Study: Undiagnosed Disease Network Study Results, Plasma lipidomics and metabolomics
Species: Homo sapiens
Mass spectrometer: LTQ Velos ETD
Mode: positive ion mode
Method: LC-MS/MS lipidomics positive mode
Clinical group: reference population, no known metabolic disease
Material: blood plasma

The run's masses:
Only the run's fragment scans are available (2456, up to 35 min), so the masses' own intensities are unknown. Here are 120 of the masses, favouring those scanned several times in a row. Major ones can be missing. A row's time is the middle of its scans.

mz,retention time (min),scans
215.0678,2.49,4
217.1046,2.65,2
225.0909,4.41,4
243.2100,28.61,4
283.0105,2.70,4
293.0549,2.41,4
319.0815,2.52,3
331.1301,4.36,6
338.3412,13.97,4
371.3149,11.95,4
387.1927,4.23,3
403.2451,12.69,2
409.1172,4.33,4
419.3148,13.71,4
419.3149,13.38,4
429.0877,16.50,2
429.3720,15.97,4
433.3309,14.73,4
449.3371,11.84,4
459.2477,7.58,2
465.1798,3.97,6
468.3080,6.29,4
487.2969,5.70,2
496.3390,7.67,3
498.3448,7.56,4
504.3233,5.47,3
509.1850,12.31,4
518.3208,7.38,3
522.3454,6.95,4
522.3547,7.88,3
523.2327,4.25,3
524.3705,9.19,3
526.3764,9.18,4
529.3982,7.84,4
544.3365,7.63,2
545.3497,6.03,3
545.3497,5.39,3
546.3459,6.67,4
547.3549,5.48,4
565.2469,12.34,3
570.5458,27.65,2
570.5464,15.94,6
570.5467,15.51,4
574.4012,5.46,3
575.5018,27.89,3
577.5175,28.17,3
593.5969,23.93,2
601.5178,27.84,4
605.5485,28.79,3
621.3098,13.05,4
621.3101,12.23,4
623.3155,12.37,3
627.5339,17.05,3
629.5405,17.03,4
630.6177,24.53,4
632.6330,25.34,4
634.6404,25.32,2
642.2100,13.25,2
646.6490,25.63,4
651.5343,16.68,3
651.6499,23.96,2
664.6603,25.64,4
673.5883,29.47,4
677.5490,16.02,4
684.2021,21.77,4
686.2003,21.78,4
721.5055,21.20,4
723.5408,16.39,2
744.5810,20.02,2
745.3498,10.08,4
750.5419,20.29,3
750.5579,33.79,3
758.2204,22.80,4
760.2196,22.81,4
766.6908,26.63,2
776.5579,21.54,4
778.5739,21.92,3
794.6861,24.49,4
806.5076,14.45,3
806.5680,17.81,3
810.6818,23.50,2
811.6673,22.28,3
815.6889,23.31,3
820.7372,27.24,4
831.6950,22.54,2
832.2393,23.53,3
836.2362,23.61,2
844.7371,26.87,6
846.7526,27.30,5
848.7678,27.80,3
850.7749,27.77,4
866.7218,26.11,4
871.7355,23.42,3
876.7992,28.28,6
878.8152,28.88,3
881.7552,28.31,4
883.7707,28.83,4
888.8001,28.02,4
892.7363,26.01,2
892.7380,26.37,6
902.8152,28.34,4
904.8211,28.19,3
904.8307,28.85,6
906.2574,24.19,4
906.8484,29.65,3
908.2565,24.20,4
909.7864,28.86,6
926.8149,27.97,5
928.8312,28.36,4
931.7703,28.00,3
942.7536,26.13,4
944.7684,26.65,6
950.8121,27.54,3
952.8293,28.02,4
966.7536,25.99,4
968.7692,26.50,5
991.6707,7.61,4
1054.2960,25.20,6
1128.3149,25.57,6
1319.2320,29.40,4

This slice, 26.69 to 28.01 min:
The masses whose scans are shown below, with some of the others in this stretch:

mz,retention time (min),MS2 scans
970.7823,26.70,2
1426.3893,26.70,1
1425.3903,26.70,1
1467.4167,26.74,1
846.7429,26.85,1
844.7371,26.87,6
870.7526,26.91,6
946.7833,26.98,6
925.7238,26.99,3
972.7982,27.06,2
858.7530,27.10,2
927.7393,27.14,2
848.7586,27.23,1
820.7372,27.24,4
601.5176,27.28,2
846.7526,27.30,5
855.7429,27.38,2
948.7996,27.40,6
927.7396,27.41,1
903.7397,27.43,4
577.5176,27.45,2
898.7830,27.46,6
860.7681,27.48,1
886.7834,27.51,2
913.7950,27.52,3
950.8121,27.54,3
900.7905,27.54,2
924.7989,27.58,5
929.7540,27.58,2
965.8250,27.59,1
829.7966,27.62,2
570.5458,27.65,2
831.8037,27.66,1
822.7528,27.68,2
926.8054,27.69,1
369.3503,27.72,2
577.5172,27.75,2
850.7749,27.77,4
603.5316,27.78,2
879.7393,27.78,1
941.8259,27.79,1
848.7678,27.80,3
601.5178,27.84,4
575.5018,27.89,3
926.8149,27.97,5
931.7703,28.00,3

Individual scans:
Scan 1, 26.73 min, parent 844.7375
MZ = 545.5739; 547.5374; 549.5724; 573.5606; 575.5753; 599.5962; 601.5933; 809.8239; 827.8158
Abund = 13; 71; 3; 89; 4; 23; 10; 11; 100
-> Tentative composition C53H98NO6+.

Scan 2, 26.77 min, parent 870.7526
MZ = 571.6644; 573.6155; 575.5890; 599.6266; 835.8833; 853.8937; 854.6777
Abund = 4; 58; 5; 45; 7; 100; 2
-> Composition C55H100NO6+; not identified further. This scan alone may not settle the call.

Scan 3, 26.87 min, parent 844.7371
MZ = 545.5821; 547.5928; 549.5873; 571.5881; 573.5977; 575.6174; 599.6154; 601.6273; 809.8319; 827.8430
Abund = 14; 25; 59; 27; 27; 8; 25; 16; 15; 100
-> Composition C53H98NO6+; not identified further. This scan alone may not settle the call.

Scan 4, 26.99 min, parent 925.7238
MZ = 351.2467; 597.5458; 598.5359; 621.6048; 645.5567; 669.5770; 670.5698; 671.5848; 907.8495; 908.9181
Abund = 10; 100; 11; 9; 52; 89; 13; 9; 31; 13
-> C59H98NaO6+; most likely C59H98O6 as [M+Na]+. No structure assigned. This scan alone may not settle the call. Estimated probability 0.91.
Peaks:
- 597.5458 = C37H73O5+
- 645.5567 = C43H74NaO2+
- 669.5770 = C42H78NaO4+
- 670.5698 = C47H74O2+•

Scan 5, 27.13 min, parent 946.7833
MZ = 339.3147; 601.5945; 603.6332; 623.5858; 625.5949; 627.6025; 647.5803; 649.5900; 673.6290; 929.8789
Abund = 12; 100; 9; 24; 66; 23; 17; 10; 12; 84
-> Composition C61H104NO6+; not identified further.

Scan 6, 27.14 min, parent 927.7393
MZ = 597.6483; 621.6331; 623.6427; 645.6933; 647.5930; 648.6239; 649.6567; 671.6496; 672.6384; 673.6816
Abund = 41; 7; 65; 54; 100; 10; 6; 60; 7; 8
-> C59H100NaO6+; most likely C59H100O6 as [M+Na]+. No structure assigned. Estimated probability 0.90. Likely class: Glycerolipids. This scan alone may not settle the call.
Peaks:
- 645.6933 = C45H89O+
- 647.5930 = C40H80NaO4+
- 671.6496 = C49H83+
- 673.6816 = C44H90NaO2+

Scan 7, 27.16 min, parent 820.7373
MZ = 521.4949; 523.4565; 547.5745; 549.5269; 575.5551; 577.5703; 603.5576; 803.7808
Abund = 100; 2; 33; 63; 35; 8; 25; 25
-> Tentative composition C51H98NO6+.

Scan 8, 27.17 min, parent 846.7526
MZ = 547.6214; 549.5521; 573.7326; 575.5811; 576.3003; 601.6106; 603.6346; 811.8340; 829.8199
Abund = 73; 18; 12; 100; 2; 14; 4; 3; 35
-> Tentative composition C53H100NO6+. This scan alone may not settle the call.

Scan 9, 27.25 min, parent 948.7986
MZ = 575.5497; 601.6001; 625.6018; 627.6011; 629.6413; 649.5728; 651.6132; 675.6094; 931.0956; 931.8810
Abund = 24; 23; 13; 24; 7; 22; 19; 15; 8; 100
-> Tentative composition C61H106NO6+.

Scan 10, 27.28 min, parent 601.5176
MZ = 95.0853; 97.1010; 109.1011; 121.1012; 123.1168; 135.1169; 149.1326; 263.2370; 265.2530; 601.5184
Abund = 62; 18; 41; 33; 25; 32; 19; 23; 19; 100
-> Tentative composition C39H69O4+. Estimated probability 0.85.
Peaks:
- 95.0853 = C7H11+
- 97.1010 = C7H13+
- 109.1011 = C8H13+
- 121.1012 = C9H13+
- 123.1168 = C9H15+
- 135.1169 = C10H15+
- 149.1326 = C11H17+
- 263.2370 = C18H31O+
- 265.2530 = C18H33O+
- 601.5184 = C39H69O4+ (precursor)

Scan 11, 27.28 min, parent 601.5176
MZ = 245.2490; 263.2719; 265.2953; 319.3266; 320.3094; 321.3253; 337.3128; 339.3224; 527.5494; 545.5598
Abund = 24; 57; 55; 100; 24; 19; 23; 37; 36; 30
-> Tentative composition C39H69O4+. This scan alone may not settle the call.

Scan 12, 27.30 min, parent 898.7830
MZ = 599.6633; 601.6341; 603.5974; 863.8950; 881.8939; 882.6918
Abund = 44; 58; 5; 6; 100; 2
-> Composition C57H104NO6+; not identified further. This scan alone may not settle the call.

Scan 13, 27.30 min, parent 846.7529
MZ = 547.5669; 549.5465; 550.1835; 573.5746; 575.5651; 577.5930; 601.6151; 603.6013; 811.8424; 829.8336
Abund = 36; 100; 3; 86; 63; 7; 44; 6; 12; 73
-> Tentative composition C53H100NO6+. Estimated probability 0.57.
Peaks:
- 577.5930 = C39H77O2+

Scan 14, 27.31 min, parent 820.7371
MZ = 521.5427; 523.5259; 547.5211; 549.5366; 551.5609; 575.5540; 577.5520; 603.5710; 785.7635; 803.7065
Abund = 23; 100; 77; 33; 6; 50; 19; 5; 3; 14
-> Composition C51H98NO6+; not identified further. This scan alone may not settle the call.

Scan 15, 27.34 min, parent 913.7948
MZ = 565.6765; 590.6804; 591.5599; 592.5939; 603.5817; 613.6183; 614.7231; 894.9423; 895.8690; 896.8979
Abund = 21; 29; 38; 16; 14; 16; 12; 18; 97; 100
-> Tentative composition C57H105N2O6+. This ion alone may not settle the call.

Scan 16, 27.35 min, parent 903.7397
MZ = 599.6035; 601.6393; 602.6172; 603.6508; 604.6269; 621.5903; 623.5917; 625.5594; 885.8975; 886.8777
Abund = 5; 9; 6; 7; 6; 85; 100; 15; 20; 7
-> Tentative composition C57H100NaO6+. This scan alone may not settle the call.

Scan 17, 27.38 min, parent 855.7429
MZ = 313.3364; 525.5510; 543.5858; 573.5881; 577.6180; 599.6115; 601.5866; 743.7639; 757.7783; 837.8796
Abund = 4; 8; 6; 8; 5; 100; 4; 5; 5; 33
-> C55H99O6+; most likely C55H98O6 as [M+H]+. No structure assigned. This scan alone may not settle the call. Estimated probability 0.85.
Peaks:
- 543.5858 = C39H75+
- 599.6115 = C42H79O+

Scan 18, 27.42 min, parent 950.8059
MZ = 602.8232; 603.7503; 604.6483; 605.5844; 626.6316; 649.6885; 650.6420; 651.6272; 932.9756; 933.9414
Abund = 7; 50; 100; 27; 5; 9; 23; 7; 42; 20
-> Composition C61H106NO6+; not identified further. What was isolated is the M+2 isotope of that ion.

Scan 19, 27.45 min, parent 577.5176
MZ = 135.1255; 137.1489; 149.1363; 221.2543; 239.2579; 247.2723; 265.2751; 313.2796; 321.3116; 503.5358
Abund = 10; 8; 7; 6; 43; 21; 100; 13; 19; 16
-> Composition C37H69O4+; not identified further. This scan alone may not settle the call.

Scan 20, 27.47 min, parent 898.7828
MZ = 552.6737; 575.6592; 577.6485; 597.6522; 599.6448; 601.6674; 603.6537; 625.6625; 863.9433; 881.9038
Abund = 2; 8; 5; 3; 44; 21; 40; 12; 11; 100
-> Tentative composition C57H104NO6+.

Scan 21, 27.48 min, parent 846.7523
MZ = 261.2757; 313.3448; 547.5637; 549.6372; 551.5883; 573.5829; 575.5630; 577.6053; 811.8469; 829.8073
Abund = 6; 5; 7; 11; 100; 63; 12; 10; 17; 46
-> Composition C53H100NO6+; not identified further. This scan alone may not settle the call.

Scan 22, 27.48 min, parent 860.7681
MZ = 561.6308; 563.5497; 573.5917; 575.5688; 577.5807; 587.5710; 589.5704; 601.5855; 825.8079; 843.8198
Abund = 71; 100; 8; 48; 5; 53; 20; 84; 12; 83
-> Tentative composition C54H102NO6+.

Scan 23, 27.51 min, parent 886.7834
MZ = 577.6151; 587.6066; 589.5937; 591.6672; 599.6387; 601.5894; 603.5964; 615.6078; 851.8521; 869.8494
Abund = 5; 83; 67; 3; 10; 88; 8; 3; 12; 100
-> Composition C56H104NO6+; not identified further. This scan alone may not settle the call.

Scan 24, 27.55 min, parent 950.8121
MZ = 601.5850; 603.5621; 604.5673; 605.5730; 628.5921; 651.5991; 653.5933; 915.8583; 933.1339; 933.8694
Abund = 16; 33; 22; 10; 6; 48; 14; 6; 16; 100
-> Composition C61H108NO6+; not identified further. This scan alone may not settle the call.

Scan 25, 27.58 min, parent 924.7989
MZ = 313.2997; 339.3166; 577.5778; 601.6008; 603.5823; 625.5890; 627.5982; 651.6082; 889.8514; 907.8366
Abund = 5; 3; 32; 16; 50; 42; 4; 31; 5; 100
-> Composition C59H106NO6+; not identified further. This scan alone may not settle the call.

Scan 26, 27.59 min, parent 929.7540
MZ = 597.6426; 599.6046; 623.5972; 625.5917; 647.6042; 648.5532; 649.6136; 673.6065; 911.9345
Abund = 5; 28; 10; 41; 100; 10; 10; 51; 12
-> Composition C59H102NaO6+; not identified further. This scan alone may not settle the call.

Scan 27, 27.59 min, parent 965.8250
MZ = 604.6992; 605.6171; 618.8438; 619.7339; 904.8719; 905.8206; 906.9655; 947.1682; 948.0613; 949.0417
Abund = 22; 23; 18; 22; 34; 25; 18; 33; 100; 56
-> Tentative composition C61H109N2O6+. This ion alone may not settle the call.

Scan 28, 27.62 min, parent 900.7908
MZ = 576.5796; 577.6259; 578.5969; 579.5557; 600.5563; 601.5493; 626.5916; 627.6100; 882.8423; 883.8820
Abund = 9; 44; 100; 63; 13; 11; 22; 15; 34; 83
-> Tentative composition C57H104NO6+. What was isolated is the M+2 isotope of that ion.

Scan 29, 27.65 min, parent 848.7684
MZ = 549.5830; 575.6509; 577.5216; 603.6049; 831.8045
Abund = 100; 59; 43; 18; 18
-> Tentative composition C53H102NO6+. Estimated probability 0.85.
Peaks:
- 575.6509 = C41H83+
- 603.6049 = C41H79O2+

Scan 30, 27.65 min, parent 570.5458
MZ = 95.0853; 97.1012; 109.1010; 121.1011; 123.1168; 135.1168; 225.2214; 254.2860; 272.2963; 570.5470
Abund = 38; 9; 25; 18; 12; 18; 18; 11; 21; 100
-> Small ions: 135.1168 C10H15+, 123.1168 C9H15+, 121.1011 C9H13+, 109.1010 C8H13+, 97.1012 C7H13+, 95.0853 C7H11+.

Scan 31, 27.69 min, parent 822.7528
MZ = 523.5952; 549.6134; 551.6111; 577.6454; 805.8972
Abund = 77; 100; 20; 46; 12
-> Tentative composition C51H100NO6+.

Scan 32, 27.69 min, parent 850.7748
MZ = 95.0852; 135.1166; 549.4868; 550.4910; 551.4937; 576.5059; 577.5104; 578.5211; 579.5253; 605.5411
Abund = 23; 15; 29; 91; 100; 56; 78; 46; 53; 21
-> Tentative composition C53H102NO6+. What was isolated is the M+2 isotope of that ion.

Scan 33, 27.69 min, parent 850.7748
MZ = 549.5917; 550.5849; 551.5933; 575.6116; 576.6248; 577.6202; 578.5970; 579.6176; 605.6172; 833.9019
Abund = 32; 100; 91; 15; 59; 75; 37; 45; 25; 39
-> Tentative composition C53H102NO6+. What was isolated is the M+2 isotope of that ion.

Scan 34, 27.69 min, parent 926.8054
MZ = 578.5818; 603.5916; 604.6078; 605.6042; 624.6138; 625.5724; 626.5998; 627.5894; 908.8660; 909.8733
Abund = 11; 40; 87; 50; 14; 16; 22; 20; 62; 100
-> Composition C59H106NO6+; not identified further. What was isolated is the M+2 isotope of that ion.

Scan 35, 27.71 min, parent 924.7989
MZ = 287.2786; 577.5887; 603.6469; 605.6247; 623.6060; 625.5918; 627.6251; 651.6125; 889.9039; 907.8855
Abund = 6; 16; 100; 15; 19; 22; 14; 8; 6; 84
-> Composition C59H106NO6+; not identified further. This scan alone may not settle the call.

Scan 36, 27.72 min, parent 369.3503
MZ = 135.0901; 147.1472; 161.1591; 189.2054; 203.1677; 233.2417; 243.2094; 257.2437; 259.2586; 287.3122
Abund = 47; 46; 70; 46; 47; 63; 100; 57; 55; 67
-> Tentative composition C27H45+. This scan alone may not settle the call. Some main peaks are unassigned, so the spectrum may be mixed.

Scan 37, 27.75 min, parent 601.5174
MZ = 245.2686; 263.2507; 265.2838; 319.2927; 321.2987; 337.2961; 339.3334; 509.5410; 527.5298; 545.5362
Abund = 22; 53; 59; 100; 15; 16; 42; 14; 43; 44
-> Tentative composition C39H69O4+.

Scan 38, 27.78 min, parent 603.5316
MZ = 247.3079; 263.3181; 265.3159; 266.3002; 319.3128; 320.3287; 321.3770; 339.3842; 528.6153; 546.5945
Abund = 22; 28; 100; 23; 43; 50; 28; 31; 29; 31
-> Composition C39H71O4+; not identified further. This scan alone may not settle the call.

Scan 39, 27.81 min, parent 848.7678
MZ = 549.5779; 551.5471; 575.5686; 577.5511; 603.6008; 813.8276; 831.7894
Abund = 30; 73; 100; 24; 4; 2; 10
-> Tentative composition C53H102NO6+. This scan alone may not settle the call.

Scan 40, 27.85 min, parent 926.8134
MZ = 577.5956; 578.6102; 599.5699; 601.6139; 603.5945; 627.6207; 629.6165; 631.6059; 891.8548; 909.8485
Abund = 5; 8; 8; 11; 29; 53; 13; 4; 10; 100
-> Composition C59H108NO6+; not identified further. This scan alone may not settle the call.

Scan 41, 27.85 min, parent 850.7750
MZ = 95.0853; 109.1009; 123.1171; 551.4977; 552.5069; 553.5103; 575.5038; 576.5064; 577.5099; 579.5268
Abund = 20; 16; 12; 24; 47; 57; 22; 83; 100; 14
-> Composition C53H102NO6+; not identified further. What was isolated is the M+2 isotope of that ion.

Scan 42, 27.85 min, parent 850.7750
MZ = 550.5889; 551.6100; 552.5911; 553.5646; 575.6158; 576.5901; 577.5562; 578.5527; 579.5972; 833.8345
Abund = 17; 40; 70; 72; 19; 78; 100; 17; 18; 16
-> Tentative composition C53H102NO6+. What was isolated is the M+2 isotope of that ion.

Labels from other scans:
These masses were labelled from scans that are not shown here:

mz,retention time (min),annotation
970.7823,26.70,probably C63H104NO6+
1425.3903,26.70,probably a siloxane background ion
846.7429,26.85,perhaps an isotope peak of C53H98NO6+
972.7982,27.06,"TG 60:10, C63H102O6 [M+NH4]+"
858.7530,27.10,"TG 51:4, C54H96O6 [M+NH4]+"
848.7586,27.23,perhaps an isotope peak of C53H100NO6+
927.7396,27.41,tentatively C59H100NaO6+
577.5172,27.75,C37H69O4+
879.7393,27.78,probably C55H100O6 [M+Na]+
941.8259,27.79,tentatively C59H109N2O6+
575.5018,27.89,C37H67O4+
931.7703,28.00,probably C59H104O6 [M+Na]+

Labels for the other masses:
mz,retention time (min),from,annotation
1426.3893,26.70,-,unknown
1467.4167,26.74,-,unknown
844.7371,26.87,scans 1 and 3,tentatively C53H98NO6+
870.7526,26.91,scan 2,probably C55H100NO6+
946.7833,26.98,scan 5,probably C61H104NO6+
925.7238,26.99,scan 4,probably C59H98O6 [M+Na]+
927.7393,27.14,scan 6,probably C59H100O6 [M+Na]+
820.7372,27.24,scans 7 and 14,tentatively C51H98NO6+
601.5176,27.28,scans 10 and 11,tentatively C39H69O4+
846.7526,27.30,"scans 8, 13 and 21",tentatively C53H100NO6+
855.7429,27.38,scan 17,probably C55H98O6 [M+H]+
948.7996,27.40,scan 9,tentatively C61H106NO6+
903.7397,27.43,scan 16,tentatively C57H100NaO6+
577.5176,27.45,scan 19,probably C37H69O4+
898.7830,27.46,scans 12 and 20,probably C57H104NO6+
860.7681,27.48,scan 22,tentatively C54H102NO6+
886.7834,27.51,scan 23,probably C56H104NO6+
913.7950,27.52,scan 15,tentatively C57H105N2O6+
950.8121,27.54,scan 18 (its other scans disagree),perhaps an isotope peak of C61H106NO6+
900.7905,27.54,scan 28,perhaps an isotope peak of C57H104NO6+
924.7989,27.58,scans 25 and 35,probably C59H106NO6+
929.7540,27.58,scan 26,probably C59H102NaO6+
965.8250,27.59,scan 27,tentatively C61H109N2O6+
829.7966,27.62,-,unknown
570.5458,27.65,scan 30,unknown
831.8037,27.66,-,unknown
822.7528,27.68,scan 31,tentatively C51H100NO6+
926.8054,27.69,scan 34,perhaps an isotope peak of C59H106NO6+
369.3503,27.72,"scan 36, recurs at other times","tentatively C27H45+ (the spectrum may be mixed) (perhaps background, or a peak's tail)"
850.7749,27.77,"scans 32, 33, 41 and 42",perhaps an isotope peak of C53H102NO6+
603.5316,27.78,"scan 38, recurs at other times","probably C39H71O4+ (perhaps background, or a peak's tail)"
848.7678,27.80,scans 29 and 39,tentatively C53H102NO6+
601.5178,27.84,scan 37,tentatively C39H69O4+
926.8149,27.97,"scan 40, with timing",probably [M+NH4]+ of the molecule that gives 931.7703 (C59H104O6)

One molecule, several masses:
- At 28.00 min, 2 masses probably come from one molecule, C59H104O6: 931.7703 [M+Na]+ and 926.8149 [M+NH4]+.